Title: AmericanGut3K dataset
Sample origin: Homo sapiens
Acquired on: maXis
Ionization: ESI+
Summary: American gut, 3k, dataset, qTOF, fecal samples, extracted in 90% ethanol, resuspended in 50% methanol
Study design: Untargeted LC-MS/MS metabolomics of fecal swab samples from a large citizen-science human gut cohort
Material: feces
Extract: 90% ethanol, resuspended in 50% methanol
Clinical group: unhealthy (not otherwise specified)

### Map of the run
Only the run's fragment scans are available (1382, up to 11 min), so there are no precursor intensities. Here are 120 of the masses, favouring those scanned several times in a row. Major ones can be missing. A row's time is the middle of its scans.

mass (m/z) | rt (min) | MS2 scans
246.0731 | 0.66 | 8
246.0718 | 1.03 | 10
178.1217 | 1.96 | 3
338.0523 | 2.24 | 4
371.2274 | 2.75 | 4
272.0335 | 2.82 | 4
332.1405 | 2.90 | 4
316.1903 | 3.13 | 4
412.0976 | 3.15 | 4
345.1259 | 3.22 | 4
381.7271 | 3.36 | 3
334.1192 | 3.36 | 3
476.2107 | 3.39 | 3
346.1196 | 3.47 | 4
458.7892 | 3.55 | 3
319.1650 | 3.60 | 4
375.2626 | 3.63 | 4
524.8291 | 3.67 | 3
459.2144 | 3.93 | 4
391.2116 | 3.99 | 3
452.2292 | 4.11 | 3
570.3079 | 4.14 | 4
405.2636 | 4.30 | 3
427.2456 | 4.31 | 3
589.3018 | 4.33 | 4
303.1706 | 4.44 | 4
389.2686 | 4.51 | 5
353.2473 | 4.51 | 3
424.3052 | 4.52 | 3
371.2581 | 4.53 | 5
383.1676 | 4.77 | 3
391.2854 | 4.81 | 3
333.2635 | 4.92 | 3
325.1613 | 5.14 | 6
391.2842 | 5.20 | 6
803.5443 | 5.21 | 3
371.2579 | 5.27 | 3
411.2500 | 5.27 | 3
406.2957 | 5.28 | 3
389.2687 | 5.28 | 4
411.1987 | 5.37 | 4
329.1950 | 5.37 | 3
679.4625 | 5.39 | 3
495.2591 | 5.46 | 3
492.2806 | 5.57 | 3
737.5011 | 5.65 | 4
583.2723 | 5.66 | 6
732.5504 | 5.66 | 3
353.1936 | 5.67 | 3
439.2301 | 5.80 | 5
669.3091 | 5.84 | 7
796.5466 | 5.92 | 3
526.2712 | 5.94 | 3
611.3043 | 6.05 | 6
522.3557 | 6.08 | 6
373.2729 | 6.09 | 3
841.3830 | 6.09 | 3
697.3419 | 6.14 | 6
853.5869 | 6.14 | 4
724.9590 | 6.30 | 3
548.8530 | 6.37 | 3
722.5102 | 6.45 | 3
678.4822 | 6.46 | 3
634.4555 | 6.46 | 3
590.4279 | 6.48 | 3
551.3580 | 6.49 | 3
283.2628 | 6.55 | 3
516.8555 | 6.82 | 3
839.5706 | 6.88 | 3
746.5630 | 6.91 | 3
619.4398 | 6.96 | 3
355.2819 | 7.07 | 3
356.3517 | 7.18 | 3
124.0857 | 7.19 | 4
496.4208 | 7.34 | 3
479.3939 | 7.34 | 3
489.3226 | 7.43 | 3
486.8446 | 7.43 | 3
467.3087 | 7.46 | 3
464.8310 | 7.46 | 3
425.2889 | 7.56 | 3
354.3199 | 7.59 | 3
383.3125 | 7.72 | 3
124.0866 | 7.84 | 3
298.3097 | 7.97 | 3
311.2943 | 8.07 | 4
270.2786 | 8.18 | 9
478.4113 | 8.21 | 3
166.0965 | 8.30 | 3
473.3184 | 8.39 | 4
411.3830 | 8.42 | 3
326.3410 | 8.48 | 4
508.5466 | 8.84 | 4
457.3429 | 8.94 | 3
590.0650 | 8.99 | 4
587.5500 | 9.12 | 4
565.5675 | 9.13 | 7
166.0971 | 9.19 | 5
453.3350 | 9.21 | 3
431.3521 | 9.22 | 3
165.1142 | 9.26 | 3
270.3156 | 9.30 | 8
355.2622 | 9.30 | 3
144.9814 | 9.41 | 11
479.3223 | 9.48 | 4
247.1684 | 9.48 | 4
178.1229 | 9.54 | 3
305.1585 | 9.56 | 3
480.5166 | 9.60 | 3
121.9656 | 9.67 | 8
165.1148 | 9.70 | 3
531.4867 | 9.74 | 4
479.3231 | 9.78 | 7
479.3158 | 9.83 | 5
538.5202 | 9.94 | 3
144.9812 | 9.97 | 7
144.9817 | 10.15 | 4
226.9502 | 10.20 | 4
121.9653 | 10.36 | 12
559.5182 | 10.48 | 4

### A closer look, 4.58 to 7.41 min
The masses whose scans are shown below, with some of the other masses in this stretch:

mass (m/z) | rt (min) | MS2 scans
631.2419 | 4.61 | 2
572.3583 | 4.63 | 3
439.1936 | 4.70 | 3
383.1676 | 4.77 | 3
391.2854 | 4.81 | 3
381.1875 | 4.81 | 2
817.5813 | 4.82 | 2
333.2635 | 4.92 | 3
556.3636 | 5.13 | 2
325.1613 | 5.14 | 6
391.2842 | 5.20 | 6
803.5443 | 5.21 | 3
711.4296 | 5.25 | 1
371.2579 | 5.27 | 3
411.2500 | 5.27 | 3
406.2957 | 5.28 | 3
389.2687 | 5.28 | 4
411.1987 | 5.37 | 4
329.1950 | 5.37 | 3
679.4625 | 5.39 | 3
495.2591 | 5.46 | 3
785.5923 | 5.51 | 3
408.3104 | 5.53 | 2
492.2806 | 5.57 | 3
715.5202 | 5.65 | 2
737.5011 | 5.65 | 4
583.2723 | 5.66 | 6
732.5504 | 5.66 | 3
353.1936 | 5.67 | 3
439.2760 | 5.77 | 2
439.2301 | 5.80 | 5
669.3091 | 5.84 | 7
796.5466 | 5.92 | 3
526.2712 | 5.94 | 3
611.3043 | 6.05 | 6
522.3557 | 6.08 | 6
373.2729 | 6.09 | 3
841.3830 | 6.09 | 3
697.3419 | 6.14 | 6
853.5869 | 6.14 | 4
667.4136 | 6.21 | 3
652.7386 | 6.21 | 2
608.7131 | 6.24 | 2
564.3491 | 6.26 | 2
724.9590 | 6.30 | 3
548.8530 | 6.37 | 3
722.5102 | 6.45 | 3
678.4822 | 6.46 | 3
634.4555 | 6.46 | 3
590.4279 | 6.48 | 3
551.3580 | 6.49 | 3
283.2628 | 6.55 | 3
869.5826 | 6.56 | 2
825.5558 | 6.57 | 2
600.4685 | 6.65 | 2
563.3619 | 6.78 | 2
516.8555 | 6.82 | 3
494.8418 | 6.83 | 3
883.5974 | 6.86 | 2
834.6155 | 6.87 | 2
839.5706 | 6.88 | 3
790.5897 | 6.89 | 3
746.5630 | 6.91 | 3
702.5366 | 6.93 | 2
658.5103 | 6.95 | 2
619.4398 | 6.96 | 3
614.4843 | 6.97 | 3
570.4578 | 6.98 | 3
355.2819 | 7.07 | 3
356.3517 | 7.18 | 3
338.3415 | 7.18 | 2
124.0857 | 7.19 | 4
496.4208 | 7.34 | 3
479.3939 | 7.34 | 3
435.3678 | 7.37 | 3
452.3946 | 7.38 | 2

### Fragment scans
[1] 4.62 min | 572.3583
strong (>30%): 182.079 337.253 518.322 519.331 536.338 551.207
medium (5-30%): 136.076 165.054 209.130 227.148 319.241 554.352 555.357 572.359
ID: Likely Tyr-CA, CC(CCC(=O)NC(Cc1ccc(O)cc1)C(=O)O)C1CCC2C3C(O)CC4CC(O)CCC4(C)C3CC(O)C12C or a close isomer (C33H49NO7, [M+H]+).
Peak formulas, by exact mass: 136.076 C8H10NO+ | 165.054 C9H9O3+ | 319.241 C24H31+ | 337.253 C24H33O+ | 519.331 C30H47O7+ loss of C3H3N | 536.338 C33H46NO5+ loss of 2 H2O | 555.357 C33H49NO6+• | 572.359 C33H50NO7+ precursor
Ranked candidates for C33H49NO7 [M+H]+: Tyr-CA, CC(CCC(=O)NC(Cc1ccc(O)cc1)C(=O)O)C1CCC2C3C(O)CC4CC(O)CCC4(C)C3CC(O)C12C: 0.19 | something else: 0.81

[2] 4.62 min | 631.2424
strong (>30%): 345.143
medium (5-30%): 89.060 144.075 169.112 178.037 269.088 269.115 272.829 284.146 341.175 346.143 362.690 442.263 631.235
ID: Low-mass fragments fit 89.060 C4H9O2+.

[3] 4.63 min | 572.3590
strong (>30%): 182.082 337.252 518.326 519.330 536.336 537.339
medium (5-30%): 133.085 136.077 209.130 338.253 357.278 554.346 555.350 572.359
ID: Likely Tyr-CA, CC(CCC(=O)NC(Cc1ccc(O)cc1)C(=O)O)C1CCC2C3C(O)CC4CC(O)CCC4(C)C3CC(O)C12C or a close isomer (C33H49NO7, [M+H]+).
Peak formulas, by exact mass: 182.082 C9H12NO3+ | 337.252 C24H33O+ | 357.278 C24H37O2+ | 518.326 C33H44NO4+ loss of 3 H2O | 519.330 C30H47O7+ loss of C3H3N | 536.336 C33H46NO5+ loss of 2 H2O | 554.346 C33H48NO6+ loss of H2O | 572.359 C33H50NO7+ precursor
Ranked candidates for C33H49NO7 [M+H]+: Tyr-CA, CC(CCC(=O)NC(Cc1ccc(O)cc1)C(=O)O)C1CCC2C3C(O)CC4CC(O)CCC4(C)C3CC(O)C12C: 0.19 | something else: 0.81

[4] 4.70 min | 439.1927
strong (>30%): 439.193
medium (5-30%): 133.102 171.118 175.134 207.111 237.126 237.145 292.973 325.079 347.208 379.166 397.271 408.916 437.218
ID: Ion formula probably C20H32NaO9+. This scan alone may not settle the call.

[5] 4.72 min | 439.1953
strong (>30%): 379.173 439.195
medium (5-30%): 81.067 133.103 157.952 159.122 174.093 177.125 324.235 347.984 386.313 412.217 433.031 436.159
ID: Ion formula probably C20H32NaO9+. This scan alone may not settle the call.

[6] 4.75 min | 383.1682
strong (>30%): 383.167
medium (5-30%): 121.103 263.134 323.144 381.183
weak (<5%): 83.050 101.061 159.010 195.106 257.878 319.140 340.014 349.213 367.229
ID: Ion formula probably C17H28NaO8+. This scan alone may not settle the call.

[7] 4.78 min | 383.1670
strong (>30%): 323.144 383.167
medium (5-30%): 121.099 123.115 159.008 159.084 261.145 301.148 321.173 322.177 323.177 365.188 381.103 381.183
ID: Ion formula probably C17H28NaO8+.

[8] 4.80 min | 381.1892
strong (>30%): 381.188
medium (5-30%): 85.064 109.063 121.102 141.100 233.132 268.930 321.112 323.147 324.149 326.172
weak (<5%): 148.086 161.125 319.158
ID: Ion formula probably C18H30NaO7+. This scan alone may not settle the call.

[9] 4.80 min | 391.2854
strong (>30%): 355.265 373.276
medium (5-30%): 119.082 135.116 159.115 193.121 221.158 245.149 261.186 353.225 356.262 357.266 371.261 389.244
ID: The ion is C24H39O4+. This scan alone may not settle the call.

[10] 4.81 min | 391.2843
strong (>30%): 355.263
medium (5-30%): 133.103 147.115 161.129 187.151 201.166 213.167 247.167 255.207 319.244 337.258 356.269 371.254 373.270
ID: The ion is C24H39O4+. This scan alone may not settle the call.
Peak formulas, by exact mass: 355.263 C24H35O2+ loss of 2 H2O

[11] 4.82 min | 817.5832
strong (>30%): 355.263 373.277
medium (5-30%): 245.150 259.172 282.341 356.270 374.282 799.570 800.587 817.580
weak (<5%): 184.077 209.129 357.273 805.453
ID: The ion is C48H81O10+. This scan alone may not settle the call.
Peak formulas, by exact mass: 355.263 C24H35O2+ | 356.270 C24H36O2+• | 799.570 C48H79O9+ loss of H2O | 817.580 C48H81O10+ precursor
Ranked candidates for C24H40O5 [2M+H]+: Muricholic acid, CC(CCC(=O)O)C1CCC2C3C(O)C(O)C4CC(O)CCC4(C)C3CCC12C: 0.13 | 3a,4b,7a-trihydroxy-5b-cholanoic acid, CC(CCC(=O)O)C1CCC2C3C(O)CC4C(O)C(O)CCC4(C)C3CCC12C: 0.03 | something else: 0.84

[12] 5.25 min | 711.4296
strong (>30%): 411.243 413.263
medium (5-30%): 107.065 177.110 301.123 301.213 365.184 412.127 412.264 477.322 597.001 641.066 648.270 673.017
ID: Unassigned.

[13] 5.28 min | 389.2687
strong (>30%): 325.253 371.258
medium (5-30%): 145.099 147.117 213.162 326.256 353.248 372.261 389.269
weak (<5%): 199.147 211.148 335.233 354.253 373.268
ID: The ion is C24H37O4+. Class: Steroids and steroid derivatives.
Peak formulas, by exact mass: 147.117 C11H15+ | 325.253 C23H33O+ loss of CH2O2 + H2O | 353.248 C24H33O2+ loss of 2 H2O | 371.258 C24H35O3+ loss of H2O | 389.269 C24H37O4+ precursor

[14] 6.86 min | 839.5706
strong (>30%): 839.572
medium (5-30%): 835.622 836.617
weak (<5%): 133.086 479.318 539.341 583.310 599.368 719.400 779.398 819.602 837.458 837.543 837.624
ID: Ion formula probably C41H84NaO15+. This ion alone may not settle the call.

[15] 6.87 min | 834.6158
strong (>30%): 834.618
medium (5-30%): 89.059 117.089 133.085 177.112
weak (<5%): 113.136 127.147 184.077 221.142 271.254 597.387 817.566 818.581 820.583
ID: Ion formula probably C41H88NO15+.
Peak formulas, by exact mass: 89.059 C4H9O2+ | 127.147 C9H19+ | 133.085 C6H13O3+ | 177.112 C8H17O4+ | 221.142 C13H19NO2+• | 818.581 C40H84NO15+ loss of CH4 | 834.618 C41H88NO15+ precursor
Ranked candidates for C41H84O15 [M+NH4]+: CCCCCCCCCCCCCOCCOCCOCCOCCOCCOCCOCCOCCOCCOCCOCCOCCOCCOCCO: 0.31 | something else: 0.69

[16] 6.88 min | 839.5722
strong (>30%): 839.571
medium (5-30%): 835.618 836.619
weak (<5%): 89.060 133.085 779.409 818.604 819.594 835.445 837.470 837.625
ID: Ion formula probably C41H84NaO15+. This ion alone may not settle the call.

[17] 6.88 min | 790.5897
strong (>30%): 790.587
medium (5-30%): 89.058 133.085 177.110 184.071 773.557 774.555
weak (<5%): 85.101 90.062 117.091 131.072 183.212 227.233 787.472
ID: Low-mass fragments fit 85.101 C6H13+.

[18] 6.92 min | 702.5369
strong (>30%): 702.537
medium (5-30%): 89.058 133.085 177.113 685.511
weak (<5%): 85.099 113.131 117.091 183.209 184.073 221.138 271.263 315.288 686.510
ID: The ion is C35H76NO12+.
Peak formulas, by exact mass: 117.091 C6H13O2+ | 133.085 C6H13O3+ | 183.209 C13H27+ | 221.138 C10H21O5+ | 271.263 C17H35O2+ | 315.288 C19H39O3+ | 685.511 C35H73O12+ loss of NH3 | 702.537 C35H76NO12+ precursor

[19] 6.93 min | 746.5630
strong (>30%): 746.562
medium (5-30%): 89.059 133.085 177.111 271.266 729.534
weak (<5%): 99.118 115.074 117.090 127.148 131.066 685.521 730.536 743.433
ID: C37H80NO13+; most likely C37H76O13 as [M+NH4]+. No structure assigned.
Peak formulas, by exact mass: 89.059 C4H9O2+ | 117.090 C6H13O2+ | 127.148 C9H19+ | 133.085 C6H13O3+ | 177.111 C8H17O4+ | 729.534 C37H77O13+ loss of NH3 | 746.562 C37H80NO13+ precursor
Ranked candidates for C37H76O13 [M+NH4]+: CCCCCCCCCCCCCOCCOCCOCCOCCOCCOCCOCCOCCOCCOCCOCCOCCO: 0.31 | CC(C)CCCCCCCCCCOCCOCCOCCOCCOCCOCCOCCOCCOCCOCCOCCOCCO: 0.11 | something else: 0.58

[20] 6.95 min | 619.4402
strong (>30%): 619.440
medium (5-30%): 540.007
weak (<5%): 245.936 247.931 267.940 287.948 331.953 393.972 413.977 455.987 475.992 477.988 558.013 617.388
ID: Ion formula probably C31H64NaO10+. This ion alone may not settle the call.

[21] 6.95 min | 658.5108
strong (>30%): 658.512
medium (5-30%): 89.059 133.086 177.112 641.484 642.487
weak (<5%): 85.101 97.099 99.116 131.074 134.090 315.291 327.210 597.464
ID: Tentatively C13-Alcohol-10-ethoxylate, CCCCCCCCCCCCCOCCOCCOCCOCCOCCOCCOCCOCCOCCOCCO or a related isomer (C33H68O11, [M+NH4]+). Class: Organooxygen compounds. This scan alone may not settle the call.
Peak formulas, by exact mass: 85.101 C6H13+ | 89.059 C4H9O2+ | 99.116 C7H15+ | 133.086 C6H13O3+ | 177.112 C8H17O4+ | 315.291 C22H37N+• | 641.484 C33H69O11+ loss of NH3 | 658.512 C33H72NO11+ precursor
Ranked candidates for C33H68O11 [M+NH4]+: C13-Alcohol-10-ethoxylate, CCCCCCCCCCCCCOCCOCCOCCOCCOCCOCCOCCOCCOCCOCCO: 0.31 | something else: 0.69

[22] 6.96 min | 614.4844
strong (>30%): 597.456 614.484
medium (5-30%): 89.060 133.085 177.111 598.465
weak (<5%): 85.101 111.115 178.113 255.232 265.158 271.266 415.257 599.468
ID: Tentatively CCCCCCCCCCCCCOCCOCCOCCOCCOCCOCCOCCOCCOCCO or a related isomer (C31H64O10, [M+NH4]+).
Peak formulas, by exact mass: 85.101 C6H13+ | 89.060 C4H9O2+ | 133.085 C6H13O3+ | 177.111 C8H17O4+ | 255.232 C16H31O2+ | 265.158 C19H21O+ | 597.456 C31H65O10+ loss of NH3 | 614.484 C31H68NO10+ precursor
Ranked candidates for C31H64O10 [M+NH4]+: CCCCCCCCCCCCCOCCOCCOCCOCCOCCOCCOCCOCCOCCO: 0.37 | CC(C)CCCCCCCCCCOCCOCCOCCOCCOCCOCCOCCOCCOCCO: 0.06 | CCCCCCCCCCC(C)COCCOCCOCCOCCOCCOCCOCCOCCOCCO: 0.04 | something else: 0.53

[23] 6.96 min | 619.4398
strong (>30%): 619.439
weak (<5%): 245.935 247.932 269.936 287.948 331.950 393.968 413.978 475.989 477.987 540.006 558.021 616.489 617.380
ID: Elutes with scan 22, and together they fit one molecule, C31H64O10, as [M+NH4]+ there and [M+Na]+ here. That would make the ion C31H64NaO10+.

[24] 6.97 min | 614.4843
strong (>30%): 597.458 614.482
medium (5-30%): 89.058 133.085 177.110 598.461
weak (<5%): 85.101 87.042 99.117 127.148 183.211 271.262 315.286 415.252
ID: Ion formula probably C31H68NO10+. This scan alone may not settle the call.

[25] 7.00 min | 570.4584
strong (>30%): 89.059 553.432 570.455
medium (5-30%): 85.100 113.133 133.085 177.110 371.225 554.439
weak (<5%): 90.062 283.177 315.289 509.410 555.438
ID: C29H64NO9+; most likely C29H60O9 as [M+NH4]+. No structure assigned. This scan alone may not settle the call.
Peak formulas, by exact mass: 89.059 C4H9O2+ | 113.133 C8H17+ | 133.085 C6H13O3+ | 371.225 C16H35O9+ | 553.432 C29H61O9+ loss of NH3 | 570.455 C29H64NO9+ precursor

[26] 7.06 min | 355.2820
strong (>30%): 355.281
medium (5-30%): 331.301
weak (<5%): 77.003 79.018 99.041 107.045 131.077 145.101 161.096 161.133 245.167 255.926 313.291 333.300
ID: Low-mass fragments fit 145.101 C11H13+, 79.018 C5H3O+.

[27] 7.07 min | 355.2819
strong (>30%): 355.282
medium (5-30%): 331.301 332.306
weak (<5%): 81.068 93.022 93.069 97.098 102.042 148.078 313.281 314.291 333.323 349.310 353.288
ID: Low-mass fragments fit 93.069 C7H9+.

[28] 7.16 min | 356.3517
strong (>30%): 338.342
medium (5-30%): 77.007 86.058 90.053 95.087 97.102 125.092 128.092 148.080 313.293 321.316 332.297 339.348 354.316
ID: C22H46NO2+; most likely C22H45NO2 as [M+H]+. No structure assigned.
Peak formulas, by exact mass: 321.316 C22H41O+ loss of H2O + NH3 | 338.342 C22H44NO+ loss of H2O

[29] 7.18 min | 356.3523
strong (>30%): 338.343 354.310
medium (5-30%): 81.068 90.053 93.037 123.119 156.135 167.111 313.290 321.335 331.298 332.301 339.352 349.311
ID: C22H46NO2+; most likely C22H45NO2 as [M+H]+. No structure assigned.

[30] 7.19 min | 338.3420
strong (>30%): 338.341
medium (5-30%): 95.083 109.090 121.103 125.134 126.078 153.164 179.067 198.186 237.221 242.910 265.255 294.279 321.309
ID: Ion formula probably C22H44NO+.

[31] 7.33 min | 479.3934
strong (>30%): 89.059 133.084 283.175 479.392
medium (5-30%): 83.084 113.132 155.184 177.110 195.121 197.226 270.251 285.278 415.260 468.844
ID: Ion formula probably C26H55O7+. This scan alone may not settle the call.
Peak formulas, by exact mass: 113.132 C8H17+ | 197.226 C14H29+ | 283.175 C12H27O7+ | 285.278 C18H37O2+ | 479.392 C26H55O7+ precursor
Ranked candidates for C26H54O7 [M+H]+: 3,6,9,12,15,18-Hexaoxadotriacontan-1-ol, CCCCCCCCCCCCCCOCCOCCOCCOCCOCCOCCO: 0.27 | CCCCCCCCCCOCCOCCOCCOCCOCCOCCCCCCO: 0.05 | CCCCCCCCCCCCCCC(O)COCCOCCOCCOCCOCCO: 0.03 | CCCCCCCCCCCCCCOCOCCCOCCOCCOCCOCCO: 0.03 | something else: 0.62

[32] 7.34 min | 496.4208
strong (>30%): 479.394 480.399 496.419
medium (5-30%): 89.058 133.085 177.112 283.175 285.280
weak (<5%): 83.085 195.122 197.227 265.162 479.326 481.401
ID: Tentatively 3,6,9,12,15,18-Hexaoxadotriacontan-1-ol, CCCCCCCCCCCCCCOCCOCCOCCOCCOCCOCCO or a related isomer (C26H54O7, [M+NH4]+).
Peak formulas, by exact mass: 283.175 C12H27O7+ | 479.394 C26H55O7+ loss of NH3 | 496.419 C26H58NO7+ precursor

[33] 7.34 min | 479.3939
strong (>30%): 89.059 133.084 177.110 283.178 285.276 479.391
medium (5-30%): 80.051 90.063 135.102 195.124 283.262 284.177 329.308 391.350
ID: Comes out with scan 32, and together they fit one molecule, C26H54O7, as [M+NH4]+ there and [M+H]+ here. The ion is then C26H55O7+.

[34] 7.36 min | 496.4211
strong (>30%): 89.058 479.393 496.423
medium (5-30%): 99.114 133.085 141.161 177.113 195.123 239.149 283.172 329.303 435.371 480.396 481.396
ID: Ion formula probably C26H58NO7+. This scan alone may not settle the call.
Peak formulas, by exact mass: 195.123 C8H19O5+ | 239.149 C10H23O6+ | 479.393 C26H55O7+ loss of NH3 | 496.423 C26H58NO7+ precursor
Ranked candidates for C26H54O7 [M+NH4]+: 3,6,9,12,15,18-Hexaoxadotriacontan-1-ol, CCCCCCCCCCCCCCOCCOCCOCCOCCOCCOCCO: 0.24 | something else: 0.76

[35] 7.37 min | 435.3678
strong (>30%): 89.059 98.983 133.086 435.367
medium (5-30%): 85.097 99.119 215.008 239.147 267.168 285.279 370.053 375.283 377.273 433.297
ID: The ion is C24H51O6+. This scan alone may not settle the call.

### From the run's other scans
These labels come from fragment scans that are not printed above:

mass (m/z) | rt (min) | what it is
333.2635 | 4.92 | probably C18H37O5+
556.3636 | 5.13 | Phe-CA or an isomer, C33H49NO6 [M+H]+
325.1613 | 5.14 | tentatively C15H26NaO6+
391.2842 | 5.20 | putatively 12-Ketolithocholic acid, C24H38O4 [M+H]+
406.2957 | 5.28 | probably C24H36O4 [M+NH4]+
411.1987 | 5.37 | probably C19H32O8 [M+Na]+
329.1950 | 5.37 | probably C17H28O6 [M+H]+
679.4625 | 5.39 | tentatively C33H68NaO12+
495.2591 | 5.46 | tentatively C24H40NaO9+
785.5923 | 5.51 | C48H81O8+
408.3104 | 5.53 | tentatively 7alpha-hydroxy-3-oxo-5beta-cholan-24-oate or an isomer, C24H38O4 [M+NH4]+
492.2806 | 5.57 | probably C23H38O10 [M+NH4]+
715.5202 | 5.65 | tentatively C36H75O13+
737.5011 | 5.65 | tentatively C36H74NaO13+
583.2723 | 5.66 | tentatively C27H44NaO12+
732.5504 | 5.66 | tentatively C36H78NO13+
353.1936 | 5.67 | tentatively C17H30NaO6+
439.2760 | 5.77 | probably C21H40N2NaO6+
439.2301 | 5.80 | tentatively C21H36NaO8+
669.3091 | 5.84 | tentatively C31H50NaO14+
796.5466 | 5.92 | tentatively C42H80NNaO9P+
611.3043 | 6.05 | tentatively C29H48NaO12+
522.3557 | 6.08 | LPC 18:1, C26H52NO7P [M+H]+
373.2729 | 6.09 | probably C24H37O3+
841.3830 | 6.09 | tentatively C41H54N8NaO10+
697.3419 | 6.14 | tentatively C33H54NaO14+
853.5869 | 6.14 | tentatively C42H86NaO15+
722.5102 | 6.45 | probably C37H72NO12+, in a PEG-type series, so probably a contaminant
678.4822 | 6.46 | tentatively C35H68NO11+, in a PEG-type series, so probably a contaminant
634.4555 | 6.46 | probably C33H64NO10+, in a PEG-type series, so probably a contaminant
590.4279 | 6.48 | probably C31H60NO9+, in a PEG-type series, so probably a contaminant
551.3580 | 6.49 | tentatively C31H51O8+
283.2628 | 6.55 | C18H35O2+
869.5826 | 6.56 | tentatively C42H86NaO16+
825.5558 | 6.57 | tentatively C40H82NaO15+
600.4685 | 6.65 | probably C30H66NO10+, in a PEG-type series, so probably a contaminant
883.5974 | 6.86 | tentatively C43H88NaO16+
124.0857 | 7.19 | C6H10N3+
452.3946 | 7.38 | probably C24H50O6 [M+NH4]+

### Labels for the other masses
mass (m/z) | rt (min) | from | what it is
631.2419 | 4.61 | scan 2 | no label
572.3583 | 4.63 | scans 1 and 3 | likely Tyr-CA or an isomer, C33H49NO7 [M+H]+
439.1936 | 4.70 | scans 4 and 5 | tentatively C20H32NaO9+
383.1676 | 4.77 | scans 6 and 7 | tentatively C17H28NaO8+
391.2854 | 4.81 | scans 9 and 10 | probably C24H39O4+
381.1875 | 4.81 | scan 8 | tentatively C18H30NaO7+
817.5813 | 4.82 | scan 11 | probably C48H81O10+
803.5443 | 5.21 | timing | probably [2M+Na]+ of the molecule that gives 391.2842 (putatively 12-Ketolithocholic acid)
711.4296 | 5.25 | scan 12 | no label
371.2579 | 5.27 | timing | probably [M+H-H2O]+ of the molecule that gives 406.2957 (C24H36O4)
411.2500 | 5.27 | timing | probably [M+Na]+ of the molecule that gives 406.2957 (C24H36O4)
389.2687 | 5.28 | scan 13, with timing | probably [M+H]+ of the molecule that gives 406.2957 (C24H36O4)
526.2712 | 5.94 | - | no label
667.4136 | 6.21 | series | probably an ethoxylated polymer, in a series 44.026 Da apart in neutral mass
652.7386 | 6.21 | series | probably an ethoxylated polymer, in a series 44.026 Da apart in neutral mass
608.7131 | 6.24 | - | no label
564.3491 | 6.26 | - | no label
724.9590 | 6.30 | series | probably an ethoxylated polymer, in a series 44.026 Da apart in neutral mass
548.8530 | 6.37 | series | probably an ethoxylated polymer, in a series 44.026 Da apart in neutral mass
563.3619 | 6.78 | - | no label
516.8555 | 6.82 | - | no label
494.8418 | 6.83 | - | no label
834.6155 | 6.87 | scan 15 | tentatively C41H88NO15+, in a PEG-type series, so probably a contaminant
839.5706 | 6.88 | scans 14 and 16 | tentatively C41H84NaO15+
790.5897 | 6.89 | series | probably an ethoxylated polymer, in a series 44.026 Da apart in neutral mass
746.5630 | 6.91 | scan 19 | probably C37H76O13 [M+NH4]+, in a PEG-type series, so probably a contaminant
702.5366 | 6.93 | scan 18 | C35H76NO12+, in a PEG-type series, so probably a contaminant
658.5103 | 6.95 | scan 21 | tentatively C13-Alcohol-10-ethoxylate or an isomer, C33H68O11 [M+NH4]+, usually a lab contaminant
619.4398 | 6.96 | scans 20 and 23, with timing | probably [M+Na]+ of the molecule that gives 614.4843 (tentatively CCCCCCCCCCCCCOCCOCCOCCOCCOCCOCCOCCOCCOCCO or an isomer), usually a lab contaminant
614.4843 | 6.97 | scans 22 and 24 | tentatively CCCCCCCCCCCCCOCCOCCOCCOCCOCCOCCOCCOCCOCCO or an isomer, C31H64O10 [M+NH4]+, usually a lab contaminant
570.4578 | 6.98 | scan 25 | probably C29H60O9 [M+NH4]+, in a PEG-type series, so probably a contaminant
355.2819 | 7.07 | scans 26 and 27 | no label
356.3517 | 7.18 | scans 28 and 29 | probably C22H45NO2 [M+H]+
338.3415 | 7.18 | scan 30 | tentatively C22H44NO+
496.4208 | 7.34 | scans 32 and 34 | tentatively 3,6,9,12,15,18-Hexaoxadotriacontan-1-ol or an isomer, C26H54O7 [M+NH4]+, usually a lab contaminant
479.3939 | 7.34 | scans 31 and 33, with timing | probably [M+H]+ of the molecule that gives 496.4208 (tentatively 3,6,9,12,15,18-Hexaoxadotriacontan-1-ol or an isomer), usually a lab contaminant
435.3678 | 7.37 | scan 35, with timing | probably [M+H]+ of the molecule that gives 452.3946 (C24H50O6)

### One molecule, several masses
- At 5.20 min, 2 masses probably come from one molecule, putatively 12-Ketolithocholic acid (C24H38O4): 391.2842 [M+H]+ and 803.5443 [2M+Na]+.
- At 5.28 min, 4 masses probably come from one molecule, C24H36O4: 406.2957 [M+NH4]+, 389.2687 [M+H]+, 411.2500 [M+Na]+ and 371.2579 [M+H-H2O]+.
- At 6.97 min, 2 masses probably come from one molecule, tentatively CCCCCCCCCCCCCOCCOCCOCCOCCOCCOCCOCCOCCOCCO or an isomer (C31H64O10), usually a lab contaminant: 614.4843 [M+NH4]+ and 619.4398 [M+Na]+.
- At 7.34 min, 2 masses probably come from one molecule, tentatively 3,6,9,12,15,18-Hexaoxadotriacontan-1-ol or an isomer (C26H54O7), usually a lab contaminant: 496.4208 [M+NH4]+ and 479.3939 [M+H]+.
- At 7.38 min, 2 masses probably come from one molecule, C24H50O6: 452.3946 [M+NH4]+ and 435.3678 [M+H]+.